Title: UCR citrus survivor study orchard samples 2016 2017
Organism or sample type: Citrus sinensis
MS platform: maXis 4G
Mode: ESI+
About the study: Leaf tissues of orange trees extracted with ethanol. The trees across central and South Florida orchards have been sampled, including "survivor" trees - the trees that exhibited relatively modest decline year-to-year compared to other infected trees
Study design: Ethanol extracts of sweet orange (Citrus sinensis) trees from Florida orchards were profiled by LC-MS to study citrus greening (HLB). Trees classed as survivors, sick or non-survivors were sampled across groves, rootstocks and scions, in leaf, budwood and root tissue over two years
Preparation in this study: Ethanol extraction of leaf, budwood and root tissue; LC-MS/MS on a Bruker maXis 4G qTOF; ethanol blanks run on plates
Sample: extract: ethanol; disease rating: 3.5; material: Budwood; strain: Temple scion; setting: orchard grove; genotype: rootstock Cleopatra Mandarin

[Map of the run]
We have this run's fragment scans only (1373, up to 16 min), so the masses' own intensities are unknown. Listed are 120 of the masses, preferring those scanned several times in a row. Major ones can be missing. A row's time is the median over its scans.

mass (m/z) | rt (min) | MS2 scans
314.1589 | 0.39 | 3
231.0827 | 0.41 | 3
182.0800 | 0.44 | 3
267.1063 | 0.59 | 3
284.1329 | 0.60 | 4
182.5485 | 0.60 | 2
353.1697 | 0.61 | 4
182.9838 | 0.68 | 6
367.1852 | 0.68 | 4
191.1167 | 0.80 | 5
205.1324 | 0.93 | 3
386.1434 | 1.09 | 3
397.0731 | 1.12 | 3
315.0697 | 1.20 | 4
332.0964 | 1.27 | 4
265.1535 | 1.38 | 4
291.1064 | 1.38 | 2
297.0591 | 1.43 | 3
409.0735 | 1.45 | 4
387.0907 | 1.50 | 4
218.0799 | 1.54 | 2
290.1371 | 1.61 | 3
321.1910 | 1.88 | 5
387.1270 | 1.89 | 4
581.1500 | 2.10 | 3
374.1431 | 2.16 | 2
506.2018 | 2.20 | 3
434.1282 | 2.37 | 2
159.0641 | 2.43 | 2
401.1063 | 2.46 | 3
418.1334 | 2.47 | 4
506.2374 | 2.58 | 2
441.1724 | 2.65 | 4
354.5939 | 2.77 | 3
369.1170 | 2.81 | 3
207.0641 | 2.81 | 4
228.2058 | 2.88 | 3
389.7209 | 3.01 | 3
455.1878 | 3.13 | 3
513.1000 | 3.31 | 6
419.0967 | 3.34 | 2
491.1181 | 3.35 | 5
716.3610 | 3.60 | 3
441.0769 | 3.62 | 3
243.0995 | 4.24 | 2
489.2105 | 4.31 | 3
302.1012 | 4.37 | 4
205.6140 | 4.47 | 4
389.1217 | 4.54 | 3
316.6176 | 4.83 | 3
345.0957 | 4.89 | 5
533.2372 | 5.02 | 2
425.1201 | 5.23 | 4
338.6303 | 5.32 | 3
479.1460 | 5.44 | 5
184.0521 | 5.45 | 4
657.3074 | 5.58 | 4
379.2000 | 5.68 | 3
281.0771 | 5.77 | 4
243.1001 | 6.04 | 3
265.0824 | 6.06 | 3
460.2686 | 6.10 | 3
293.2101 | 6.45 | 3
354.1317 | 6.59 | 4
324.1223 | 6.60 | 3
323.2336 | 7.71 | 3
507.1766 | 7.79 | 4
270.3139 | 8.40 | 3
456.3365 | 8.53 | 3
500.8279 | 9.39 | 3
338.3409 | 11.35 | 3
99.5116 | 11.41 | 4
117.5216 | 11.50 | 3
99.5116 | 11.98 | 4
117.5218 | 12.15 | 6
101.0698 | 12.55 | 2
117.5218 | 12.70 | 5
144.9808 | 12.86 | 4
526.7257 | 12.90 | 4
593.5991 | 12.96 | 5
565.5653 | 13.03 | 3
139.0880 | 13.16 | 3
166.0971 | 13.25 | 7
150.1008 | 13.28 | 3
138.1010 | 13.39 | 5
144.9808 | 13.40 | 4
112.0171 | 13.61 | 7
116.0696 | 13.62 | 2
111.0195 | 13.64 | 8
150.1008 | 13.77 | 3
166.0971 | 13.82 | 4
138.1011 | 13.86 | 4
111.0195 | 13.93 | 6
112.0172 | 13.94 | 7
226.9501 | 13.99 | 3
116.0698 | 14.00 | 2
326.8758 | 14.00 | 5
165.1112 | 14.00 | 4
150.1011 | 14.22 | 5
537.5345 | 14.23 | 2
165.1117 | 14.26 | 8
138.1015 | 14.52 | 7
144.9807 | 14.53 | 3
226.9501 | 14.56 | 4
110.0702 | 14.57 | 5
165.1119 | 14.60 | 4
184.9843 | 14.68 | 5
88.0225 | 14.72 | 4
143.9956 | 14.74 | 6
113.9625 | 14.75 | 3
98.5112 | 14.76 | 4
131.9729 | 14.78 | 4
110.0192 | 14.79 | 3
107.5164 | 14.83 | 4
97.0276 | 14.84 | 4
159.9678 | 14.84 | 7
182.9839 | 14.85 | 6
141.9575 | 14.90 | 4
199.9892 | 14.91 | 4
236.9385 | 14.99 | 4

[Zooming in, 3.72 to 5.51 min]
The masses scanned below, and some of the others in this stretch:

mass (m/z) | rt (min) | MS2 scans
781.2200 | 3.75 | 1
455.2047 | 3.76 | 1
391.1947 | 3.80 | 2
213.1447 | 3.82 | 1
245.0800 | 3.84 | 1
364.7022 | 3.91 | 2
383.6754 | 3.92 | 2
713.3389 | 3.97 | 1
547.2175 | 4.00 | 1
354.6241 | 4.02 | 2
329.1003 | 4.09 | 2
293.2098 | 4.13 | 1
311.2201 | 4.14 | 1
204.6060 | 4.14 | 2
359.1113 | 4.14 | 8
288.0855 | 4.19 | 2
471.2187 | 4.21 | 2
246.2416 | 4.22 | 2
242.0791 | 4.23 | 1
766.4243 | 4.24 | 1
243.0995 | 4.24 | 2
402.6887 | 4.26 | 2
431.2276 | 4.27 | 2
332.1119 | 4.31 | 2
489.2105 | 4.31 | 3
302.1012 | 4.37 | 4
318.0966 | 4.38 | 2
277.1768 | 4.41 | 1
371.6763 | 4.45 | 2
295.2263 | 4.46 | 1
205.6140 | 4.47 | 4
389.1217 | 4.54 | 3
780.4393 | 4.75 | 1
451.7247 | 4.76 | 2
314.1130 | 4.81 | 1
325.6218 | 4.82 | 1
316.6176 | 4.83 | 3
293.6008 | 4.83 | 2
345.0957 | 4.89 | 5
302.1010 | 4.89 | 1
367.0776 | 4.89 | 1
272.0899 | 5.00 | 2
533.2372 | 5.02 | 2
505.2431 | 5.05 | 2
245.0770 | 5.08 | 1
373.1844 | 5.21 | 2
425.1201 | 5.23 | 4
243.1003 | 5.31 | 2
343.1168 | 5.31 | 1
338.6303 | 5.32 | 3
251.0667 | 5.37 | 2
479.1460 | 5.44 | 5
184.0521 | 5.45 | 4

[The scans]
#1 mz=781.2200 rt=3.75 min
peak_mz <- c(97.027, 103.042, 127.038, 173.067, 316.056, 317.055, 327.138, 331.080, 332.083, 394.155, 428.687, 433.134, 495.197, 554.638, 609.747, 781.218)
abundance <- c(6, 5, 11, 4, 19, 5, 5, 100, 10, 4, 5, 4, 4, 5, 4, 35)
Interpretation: Ion formula probably C35H41O20+. (p = 0.51).
Peak formulas, by exact mass: m/z 97.027 C5H5O2+ | m/z 127.038 C6H7O3+ | m/z 327.138 C23H19O2+ | m/z 331.080 C17H15O7+ | m/z 433.134 C18H25O12+ | m/z 495.197 C28H31O8+ | m/z 781.218 C35H41O20+ precursor

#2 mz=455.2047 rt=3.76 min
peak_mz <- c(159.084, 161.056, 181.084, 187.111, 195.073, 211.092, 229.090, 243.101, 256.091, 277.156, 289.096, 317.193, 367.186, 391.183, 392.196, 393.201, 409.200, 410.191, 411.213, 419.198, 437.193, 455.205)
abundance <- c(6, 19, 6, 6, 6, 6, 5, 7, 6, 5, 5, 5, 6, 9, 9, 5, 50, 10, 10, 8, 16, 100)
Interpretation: Ion formula probably C24H32NaO7+. (p = 0.64).
Peak formulas, by exact mass: m/z 161.056 C8H10NaO2+ | m/z 181.084 C8H14NaO3+ | m/z 187.111 C13H15O+ | m/z 211.092 C9H16NaO4+ | m/z 243.101 C15H15O3+ | m/z 367.186 C21H28NaO4+ | m/z 393.201 C23H30NaO4+ | m/z 409.200 C23H30NaO5+ | m/z 411.213 C23H32NaO5+ | m/z 437.193 C24H30NaO6+ | m/z 455.205 C24H32NaO7+ precursor

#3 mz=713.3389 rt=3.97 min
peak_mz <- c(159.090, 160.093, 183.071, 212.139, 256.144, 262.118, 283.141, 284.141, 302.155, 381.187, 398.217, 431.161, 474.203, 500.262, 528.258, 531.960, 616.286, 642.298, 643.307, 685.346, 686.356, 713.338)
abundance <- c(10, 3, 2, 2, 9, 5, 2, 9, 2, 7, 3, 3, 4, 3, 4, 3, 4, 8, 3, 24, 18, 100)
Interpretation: Ion C37H45N8O7+, likely [M+H]+ of C37H44N8O7; structure open. (p = 0.94). Class: Carboxylic acids and derivatives.
Peak formulas, by exact mass: m/z 159.090 C10H11N2+ | m/z 212.139 C10H18N3O2+ | m/z 256.144 C15H18N3O+ | m/z 262.118 C13H16N3O3+ | m/z 616.286 C32H38N7O6+ | m/z 642.298 C34H40N7O6+ | m/z 685.346 C36H45N8O6+ | m/z 713.338 C37H45N8O7+ precursor
Structure candidates for C37H44N8O7 [M+H]+, most likely first: CC1NC(=O)CNC(=O)CNC(=O)C(Cc2ccccc2)NC(=O)C(Cc2c[nH]c3ccccc23)NC(=O)C2CCCN2C(=O)C2CCCN2C1=O (in silico), p=0.21 | none of these, p=0.79

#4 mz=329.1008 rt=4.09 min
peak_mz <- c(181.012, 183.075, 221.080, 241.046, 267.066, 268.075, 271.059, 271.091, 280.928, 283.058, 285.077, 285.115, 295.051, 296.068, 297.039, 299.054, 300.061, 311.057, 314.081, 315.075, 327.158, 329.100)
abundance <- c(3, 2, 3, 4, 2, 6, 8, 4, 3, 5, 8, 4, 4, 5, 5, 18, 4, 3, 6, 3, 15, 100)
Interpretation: Ion C18H17O6+, likely [M+H]+ of C18H16O6; structure open. (p = 0.91). Class: Flavonoids.
Peak formulas, by exact mass: m/z 181.012 C8H5O5+ | m/z 221.080 C12H13O4+ | m/z 267.066 C16H11O4+ | m/z 271.059 C15H11O5+ | m/z 283.058 C16H11O5+ | m/z 285.077 C16H13O5+ | m/z 299.054 C16H11O6+ | m/z 329.100 C18H17O6+ precursor

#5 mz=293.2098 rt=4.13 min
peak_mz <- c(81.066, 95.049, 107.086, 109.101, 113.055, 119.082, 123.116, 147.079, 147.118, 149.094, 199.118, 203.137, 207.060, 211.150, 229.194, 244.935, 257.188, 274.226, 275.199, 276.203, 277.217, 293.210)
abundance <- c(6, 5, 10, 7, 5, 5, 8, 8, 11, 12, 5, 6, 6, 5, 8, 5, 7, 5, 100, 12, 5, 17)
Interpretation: The ion is C18H29O3+. (p = 0.95).
Peak formulas, by exact mass: m/z 95.049 C6H7O+ | m/z 107.086 C8H11+ | m/z 109.101 C8H13+ | m/z 123.116 C9H15+ | m/z 147.079 C10H11O+ | m/z 229.194 C17H25+ | m/z 257.188 C18H25O+ | m/z 275.199 C18H27O2+ | m/z 293.210 C18H29O3+ precursor

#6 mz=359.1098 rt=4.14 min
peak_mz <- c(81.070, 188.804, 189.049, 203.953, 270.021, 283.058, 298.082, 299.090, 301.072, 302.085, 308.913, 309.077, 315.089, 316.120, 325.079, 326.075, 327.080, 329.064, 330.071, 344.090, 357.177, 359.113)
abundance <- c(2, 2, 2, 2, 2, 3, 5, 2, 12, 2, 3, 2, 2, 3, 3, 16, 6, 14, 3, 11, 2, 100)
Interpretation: Ion formula probably C19H19O7+. (p = 0.68).
Peak formulas, by exact mass: m/z 81.070 C6H9+ | m/z 283.058 C16H11O5+ | m/z 299.090 C17H15O5+ | m/z 301.072 C16H13O6+ | m/z 309.077 C18H13O5+ | m/z 315.089 C17H15O6+ | m/z 329.064 C17H13O7+ | m/z 359.113 C19H19O7+ precursor

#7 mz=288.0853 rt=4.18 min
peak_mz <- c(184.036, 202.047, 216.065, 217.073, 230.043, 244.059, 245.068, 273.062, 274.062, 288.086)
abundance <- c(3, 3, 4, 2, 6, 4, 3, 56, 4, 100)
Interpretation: Ion C15H14NO5+, likely [M+H]+ of C15H13NO5; structure open. (p = 0.99).
Peak formulas, by exact mass: m/z 216.065 C12H10NO3+ | m/z 230.043 C12H8NO4+ | m/z 244.059 C13H10NO4+ | m/z 288.086 C15H14NO5+ precursor

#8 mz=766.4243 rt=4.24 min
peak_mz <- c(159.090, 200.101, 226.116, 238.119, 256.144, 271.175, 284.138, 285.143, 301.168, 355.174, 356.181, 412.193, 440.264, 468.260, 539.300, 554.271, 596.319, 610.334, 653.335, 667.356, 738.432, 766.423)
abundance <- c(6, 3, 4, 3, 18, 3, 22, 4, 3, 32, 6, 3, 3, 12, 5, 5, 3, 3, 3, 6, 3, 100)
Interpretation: Ion C38H56N9O8+, likely [M+H]+ of C38H55N9O8; structure open. (p = 0.96). Class: Carboxylic acids and derivatives.
Peak formulas, by exact mass: m/z 238.119 C11H16N3O3+ | m/z 256.144 C15H18N3O+ | m/z 271.175 C12H23N4O3+ | m/z 301.168 C21H21N2+ | m/z 653.335 C32H45N8O7+ | m/z 667.356 C33H47N8O7+ | m/z 738.432 C37H56N9O7+ | m/z 766.423 C38H56N9O8+ precursor

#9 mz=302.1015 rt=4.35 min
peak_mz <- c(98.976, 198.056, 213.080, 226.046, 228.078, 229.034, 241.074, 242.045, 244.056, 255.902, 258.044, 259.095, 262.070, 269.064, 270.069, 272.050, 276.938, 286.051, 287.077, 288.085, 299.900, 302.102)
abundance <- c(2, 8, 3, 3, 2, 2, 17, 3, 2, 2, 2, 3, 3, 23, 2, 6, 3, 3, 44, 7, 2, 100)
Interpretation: Ion C16H16NO5+, likely [M+H]+ of C16H15NO5; structure open. (p = 0.95). Class: Quinolines and derivatives.
Peak formulas, by exact mass: m/z 198.056 C12H8NO2+ | m/z 242.045 C13H8NO4+ | m/z 259.095 C15H15O4+ | m/z 262.070 C13H12NO5+ | m/z 288.085 C15H14NO5+ | m/z 302.102 C16H16NO5+ precursor
Structure candidates for C16H15NO5 [M+H]+, most likely first: Citpressine I, COc1cc(O)c2c(=O)c3ccc(O)c(OC)c3n(C)c2c1, p=0.15 | grandisine I, COc1cc(O)c2c(=O)c3ccc(OC)c(O)c3n(C)c2c1, p=0.05 | none of these, p=0.80

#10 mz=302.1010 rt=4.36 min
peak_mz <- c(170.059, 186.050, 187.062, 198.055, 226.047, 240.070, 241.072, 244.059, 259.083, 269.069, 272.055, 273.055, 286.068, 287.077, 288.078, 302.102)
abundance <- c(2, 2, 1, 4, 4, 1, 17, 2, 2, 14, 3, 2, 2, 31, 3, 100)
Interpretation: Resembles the [M+H]+ spectrum of 2-hydroxy-1,3-dimethoxy-10-methylacridin-9-one (COc1cc2c(c(OC)c1O)c(=O)c1ccccc1n2C, m/z 286.1074); the precursor differs by +O. That gives C16H15NO5 ([M+H]+). Suggests an extra oxygen (hydroxylated or oxidized form). The scaffold is a hypothesis.
Peak formulas, by exact mass: m/z 170.059 C11H8NO+ | m/z 198.055 C12H8NO2+ | m/z 244.059 C13H10NO4+ | m/z 272.055 C14H10NO5+ | m/z 286.068 C15H12NO5+ | m/z 302.102 C16H16NO5+ precursor

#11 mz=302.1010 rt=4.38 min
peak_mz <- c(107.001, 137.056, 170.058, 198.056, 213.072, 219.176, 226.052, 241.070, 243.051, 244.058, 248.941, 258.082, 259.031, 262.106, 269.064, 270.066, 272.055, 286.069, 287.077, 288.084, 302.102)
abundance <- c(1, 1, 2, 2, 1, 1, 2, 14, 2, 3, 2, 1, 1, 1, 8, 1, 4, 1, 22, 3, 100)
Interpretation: Ion C16H16NO5+, likely [M+H]+ of C16H15NO5; structure open. (p = 0.96). Class: Quinolines and derivatives.
Peak formulas, by exact mass: m/z 170.058 C11H8NO+ | m/z 198.056 C12H8NO2+ | m/z 244.058 C13H10NO4+ | m/z 272.055 C14H10NO5+ | m/z 286.069 C15H12NO5+ | m/z 288.084 C15H14NO5+ | m/z 302.102 C16H16NO5+ precursor
Structure candidates for C16H15NO5 [M+H]+, most likely first: Citpressine I, COc1cc(O)c2c(=O)c3ccc(O)c(OC)c3n(C)c2c1, p=0.15 | grandisine I, COc1cc(O)c2c(=O)c3ccc(OC)c(O)c3n(C)c2c1, p=0.05 | none of these, p=0.80

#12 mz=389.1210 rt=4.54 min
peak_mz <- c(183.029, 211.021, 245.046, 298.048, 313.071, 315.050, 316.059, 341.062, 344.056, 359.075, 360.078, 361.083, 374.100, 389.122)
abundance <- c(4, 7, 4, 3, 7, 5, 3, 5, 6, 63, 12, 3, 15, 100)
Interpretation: Ion C20H21O8+, likely [M+H]+ of C20H20O8; structure open. (p = 0.97). Class: Flavonoids.
Peak formulas, by exact mass: m/z 183.029 C8H7O5+ | m/z 245.046 C13H9O5+ | m/z 313.071 C17H13O6+ | m/z 315.050 C16H11O7+ | m/z 359.075 C18H15O8+ | m/z 389.122 C20H21O8+ precursor

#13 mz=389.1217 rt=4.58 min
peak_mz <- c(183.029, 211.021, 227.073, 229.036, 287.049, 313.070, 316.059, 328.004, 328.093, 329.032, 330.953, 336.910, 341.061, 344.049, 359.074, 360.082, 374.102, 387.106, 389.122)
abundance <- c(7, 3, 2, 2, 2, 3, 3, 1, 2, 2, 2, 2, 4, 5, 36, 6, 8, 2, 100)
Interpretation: Ion C20H21O8+, likely [M+H]+ of C20H20O8; structure open. (p = 0.95). Class: Flavonoids.
Peak formulas, by exact mass: m/z 183.029 C8H7O5+ | m/z 313.070 C17H13O6+ | m/z 359.074 C18H15O8+ | m/z 389.122 C20H21O8+ precursor

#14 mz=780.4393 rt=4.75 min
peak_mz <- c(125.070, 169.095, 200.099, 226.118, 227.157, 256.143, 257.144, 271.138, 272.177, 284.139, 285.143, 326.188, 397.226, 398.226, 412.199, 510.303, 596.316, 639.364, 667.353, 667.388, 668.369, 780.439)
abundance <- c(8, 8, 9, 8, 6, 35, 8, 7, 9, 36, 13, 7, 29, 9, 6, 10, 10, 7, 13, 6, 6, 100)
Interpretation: Ion C39H58N9O8+, likely [M+H]+ of C39H57N9O8; structure open. (p = 0.91). Class: Carboxylic acids and derivatives.
Peak formulas, by exact mass: m/z 125.070 C6H9N2O+ | m/z 256.143 C15H18N3O+ | m/z 667.388 C34H51N8O6+ | m/z 780.439 C39H58N9O8+ precursor

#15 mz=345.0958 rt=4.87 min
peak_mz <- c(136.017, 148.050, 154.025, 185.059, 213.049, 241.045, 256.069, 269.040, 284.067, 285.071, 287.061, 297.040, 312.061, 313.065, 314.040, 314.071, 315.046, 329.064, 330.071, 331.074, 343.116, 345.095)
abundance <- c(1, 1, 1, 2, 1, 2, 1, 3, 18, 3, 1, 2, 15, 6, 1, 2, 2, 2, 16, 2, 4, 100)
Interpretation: Ion C18H17O7+, likely [M+H]+ of C18H16O7; structure open. (p = 0.99). Class: Flavonoids.
Peak formulas, by exact mass: m/z 185.059 C12H9O2+ | m/z 297.040 C16H9O6+ | m/z 329.064 C17H13O7+ | m/z 345.095 C18H17O7+ precursor
Structure candidates for C18H16O7 [M+H]+, most likely first: Cirsilineol, COc1cc(-c2cc(=O)c3c(O)c(OC)c(OC)cc3o2)ccc1O, p=0.50 | Eupatorin, COc1ccc(-c2cc(=O)c3c(O)c(OC)c(OC)cc3o2)cc1O, p=0.31 | none of these, p=0.19

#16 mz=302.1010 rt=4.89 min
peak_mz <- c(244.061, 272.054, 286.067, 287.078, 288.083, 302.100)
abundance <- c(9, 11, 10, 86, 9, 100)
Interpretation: Ion C16H16NO5+, likely [M+H]+ of C16H15NO5; structure open. (p = 0.98).
Peak formulas, by exact mass: m/z 244.061 C13H10NO4+ | m/z 272.054 C14H10NO5+ | m/z 302.100 C16H16NO5+ precursor
Structure candidates for C16H15NO5 [M+H]+, most likely first: Citpressine I, COc1cc(O)c2c(=O)c3ccc(O)c(OC)c3n(C)c2c1, p=0.32 | grandisine I, COc1cc(O)c2c(=O)c3ccc(OC)c(O)c3n(C)c2c1, p=0.09 | none of these, p=0.59

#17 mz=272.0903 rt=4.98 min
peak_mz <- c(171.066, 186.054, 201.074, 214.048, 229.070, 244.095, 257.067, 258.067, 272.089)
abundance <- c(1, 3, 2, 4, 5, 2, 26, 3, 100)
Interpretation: Ion C15H14NO4+, likely [M+H]+ of C15H13NO4; structure open. (p = 0.96).
Peak formulas, by exact mass: m/z 186.054 C11H8NO2+ | m/z 214.048 C12H8NO3+ | m/z 244.095 C14H14NO3+ | m/z 272.089 C15H14NO4+ precursor
Structure candidates for C15H13NO4 [M+H]+, most likely first: 6,8-dimethoxy-3-methyl-9H-carbazole-1,4-dione, COc1cc(OC)c2[nH]c3c(c2c1)C(=O)C(C)=CC3=O, p=0.10 | 5,7-dimethoxy-3-methyl-9H-carbazole-1,4-dione, COc1cc(OC)c2c3c([nH]c2c1)C(=O)C=C(C)C3=O, p=0.07 | 3,6-dimethoxy-2-methyl-9H-carbazole-1,4-dione, COC1=C(C)C(=O)c2[nH]c3ccc(OC)cc3c2C1=O, p=0.04 | 8-hydroxy-3,7-dimethoxy-4-methylindeno[1,2-b]pyridin-5-one, COc1cc2c(cc1O)-c1ncc(OC)c(C)c1C2=O, p=0.03 | none of these, p=0.76

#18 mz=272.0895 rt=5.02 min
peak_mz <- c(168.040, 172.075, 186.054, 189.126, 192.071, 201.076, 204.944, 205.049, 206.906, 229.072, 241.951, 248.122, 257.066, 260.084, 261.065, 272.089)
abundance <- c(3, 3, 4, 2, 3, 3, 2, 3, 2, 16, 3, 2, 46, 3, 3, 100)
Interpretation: Ion C15H14NO4+, likely [M+H]+ of C15H13NO4; structure open. (p = 0.93).
Peak formulas, by exact mass: m/z 172.075 C11H10NO+ | m/z 186.054 C11H8NO2+ | m/z 205.049 C11H9O4+ | m/z 272.089 C15H14NO4+ precursor
Structure candidates for C15H13NO4 [M+H]+, most likely first: 6,8-dimethoxy-3-methyl-9H-carbazole-1,4-dione, COc1cc(OC)c2[nH]c3c(c2c1)C(=O)C(C)=CC3=O, p=0.10 | 5,7-dimethoxy-3-methyl-9H-carbazole-1,4-dione, COc1cc(OC)c2c3c([nH]c2c1)C(=O)C=C(C)C3=O, p=0.07 | 3,6-dimethoxy-2-methyl-9H-carbazole-1,4-dione, COC1=C(C)C(=O)c2[nH]c3ccc(OC)cc3c2C1=O, p=0.04 | 8-hydroxy-3,7-dimethoxy-4-methylindeno[1,2-b]pyridin-5-one, COc1cc2c(cc1O)-c1ncc(OC)c(C)c1C2=O, p=0.03 | none of these, p=0.76

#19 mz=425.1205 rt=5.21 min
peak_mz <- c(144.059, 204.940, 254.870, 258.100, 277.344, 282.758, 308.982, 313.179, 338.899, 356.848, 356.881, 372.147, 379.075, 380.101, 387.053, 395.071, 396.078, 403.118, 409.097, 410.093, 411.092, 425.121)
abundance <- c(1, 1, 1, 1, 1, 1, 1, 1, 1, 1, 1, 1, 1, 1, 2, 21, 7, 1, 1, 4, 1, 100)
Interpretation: Ion C21H22NaO8+, likely [M+Na]+ of C21H22O8; structure open. (p = 0.90). Class: Flavonoids.
Peak formulas, by exact mass: m/z 379.075 C19H16NaO7+ | m/z 395.071 C19H16NaO8+ | m/z 425.121 C21H22NaO8+ precursor

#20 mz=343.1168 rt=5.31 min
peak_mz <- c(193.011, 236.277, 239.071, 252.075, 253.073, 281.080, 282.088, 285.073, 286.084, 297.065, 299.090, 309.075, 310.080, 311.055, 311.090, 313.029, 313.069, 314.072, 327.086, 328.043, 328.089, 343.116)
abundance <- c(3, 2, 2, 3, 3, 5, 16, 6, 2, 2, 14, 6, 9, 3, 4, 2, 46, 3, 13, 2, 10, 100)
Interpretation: C19H18O6, [M+H]+: Scutellarein tetramethyl ether or an isomer (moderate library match). COc1ccc(-c2cc(=O)c3c(OC)c(OC)c(OC)cc3o2)cc1 The isomer zapotin (COc1cccc(OC)c1-c1cc(=O)c2c(OC)c(OC)ccc2o1) fits about as well. (Phenylpropanoids and polyketides / Flavonoids).
Peak formulas, by exact mass: m/z 239.071 C15H11O3+ | m/z 281.080 C17H13O4+ | m/z 299.090 C17H15O5+ | m/z 309.075 C18H13O5+ | m/z 311.090 C18H15O5+ | m/z 313.069 C17H13O6+ | m/z 327.086 C18H15O6+ | m/z 343.116 C19H19O6+ precursor

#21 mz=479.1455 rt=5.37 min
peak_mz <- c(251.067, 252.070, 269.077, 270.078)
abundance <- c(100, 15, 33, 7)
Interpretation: The ion is C28H24NaO6+. (p = 0.99). Class: Coumarins and derivatives.
Peak formulas, by exact mass: m/z 251.067 C14H12NaO3+ | m/z 269.077 C14H14NaO4+

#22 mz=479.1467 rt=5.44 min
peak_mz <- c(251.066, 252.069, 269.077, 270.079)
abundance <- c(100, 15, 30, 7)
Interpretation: The ion is C28H24NaO6+. (p = 0.99). Class: Coumarins and derivatives.
Peak formulas, by exact mass: m/z 251.066 C14H12NaO3+ | m/z 269.077 C14H14NaO4+

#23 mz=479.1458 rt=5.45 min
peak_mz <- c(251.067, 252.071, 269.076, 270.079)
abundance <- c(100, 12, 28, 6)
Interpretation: The ion is C28H24NaO6+. (p = 0.99). Class: Coumarins and derivatives.
Peak formulas, by exact mass: m/z 251.067 C14H12NaO3+ | m/z 269.076 C14H14NaO4+

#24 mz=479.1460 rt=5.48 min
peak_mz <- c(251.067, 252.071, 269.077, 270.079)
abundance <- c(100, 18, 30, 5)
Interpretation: The ion is C28H24NaO6+. (p = 0.99). Class: Coumarins and derivatives.
Peak formulas, by exact mass: m/z 251.067 C14H12NaO3+ | m/z 269.077 C14H14NaO4+

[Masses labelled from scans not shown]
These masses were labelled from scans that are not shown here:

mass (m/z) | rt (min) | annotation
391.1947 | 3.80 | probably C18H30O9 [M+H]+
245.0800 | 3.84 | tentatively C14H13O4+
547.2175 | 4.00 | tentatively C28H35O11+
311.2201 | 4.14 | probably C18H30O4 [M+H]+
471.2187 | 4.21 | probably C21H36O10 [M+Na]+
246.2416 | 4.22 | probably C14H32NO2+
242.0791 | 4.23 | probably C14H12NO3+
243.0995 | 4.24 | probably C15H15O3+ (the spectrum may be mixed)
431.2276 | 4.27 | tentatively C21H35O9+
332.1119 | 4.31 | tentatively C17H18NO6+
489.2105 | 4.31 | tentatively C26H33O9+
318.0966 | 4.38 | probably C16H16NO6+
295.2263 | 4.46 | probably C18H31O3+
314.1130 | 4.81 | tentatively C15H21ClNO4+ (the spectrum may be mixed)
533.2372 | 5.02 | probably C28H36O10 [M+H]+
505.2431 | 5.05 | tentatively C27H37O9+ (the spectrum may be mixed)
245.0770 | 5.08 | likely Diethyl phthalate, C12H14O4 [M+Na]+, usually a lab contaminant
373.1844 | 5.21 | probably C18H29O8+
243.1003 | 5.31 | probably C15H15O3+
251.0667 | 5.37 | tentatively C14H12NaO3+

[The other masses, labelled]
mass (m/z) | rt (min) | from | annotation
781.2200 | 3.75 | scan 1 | tentatively C35H41O20+
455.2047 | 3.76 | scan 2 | tentatively C24H32NaO7+
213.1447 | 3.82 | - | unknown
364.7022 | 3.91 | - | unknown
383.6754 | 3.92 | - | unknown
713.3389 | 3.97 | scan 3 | probably C37H44N8O7 [M+H]+
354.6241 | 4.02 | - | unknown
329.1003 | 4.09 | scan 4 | probably C18H16O6 [M+H]+
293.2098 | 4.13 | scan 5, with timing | probably [M+H-H2O]+ of the molecule that gives 311.2201 (C18H30O4)
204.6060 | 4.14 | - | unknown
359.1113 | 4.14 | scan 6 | tentatively C19H19O7+
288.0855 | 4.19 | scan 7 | probably C15H13NO5 [M+H]+
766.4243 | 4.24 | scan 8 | probably C38H55N9O8 [M+H]+
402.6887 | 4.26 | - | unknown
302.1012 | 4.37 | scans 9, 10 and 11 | probably C16H15NO5 [M+H]+
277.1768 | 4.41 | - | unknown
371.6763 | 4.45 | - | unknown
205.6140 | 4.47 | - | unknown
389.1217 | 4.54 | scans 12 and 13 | probably C20H20O8 [M+H]+
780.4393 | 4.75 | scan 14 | probably C39H57N9O8 [M+H]+
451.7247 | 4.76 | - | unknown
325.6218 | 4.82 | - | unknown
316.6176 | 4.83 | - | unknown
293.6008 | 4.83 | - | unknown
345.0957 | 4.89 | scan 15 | probably C18H16O7 [M+H]+
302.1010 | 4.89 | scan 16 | probably C16H15NO5 [M+H]+
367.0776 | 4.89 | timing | probably [M+Na]+ of the molecule that gives 345.0957 (C18H16O7)
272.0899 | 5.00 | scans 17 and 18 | probably C15H13NO4 [M+H]+
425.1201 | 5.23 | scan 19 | probably C21H22O8 [M+Na]+
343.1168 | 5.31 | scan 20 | tentatively Scutellarein tetramethyl ether or an isomer, C19H18O6 [M+H]+
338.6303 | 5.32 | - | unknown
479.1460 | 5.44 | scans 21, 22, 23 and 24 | C28H24NaO6+
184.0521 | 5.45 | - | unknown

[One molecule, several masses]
- At 4.14 min, 2 masses probably come from one molecule, C18H30O4: 311.2201 [M+H]+ and 293.2098 [M+H-H2O]+.
- At 4.89 min, 2 masses probably come from one molecule, C18H16O7: 345.0957 [M+H]+ and 367.0776 [M+Na]+.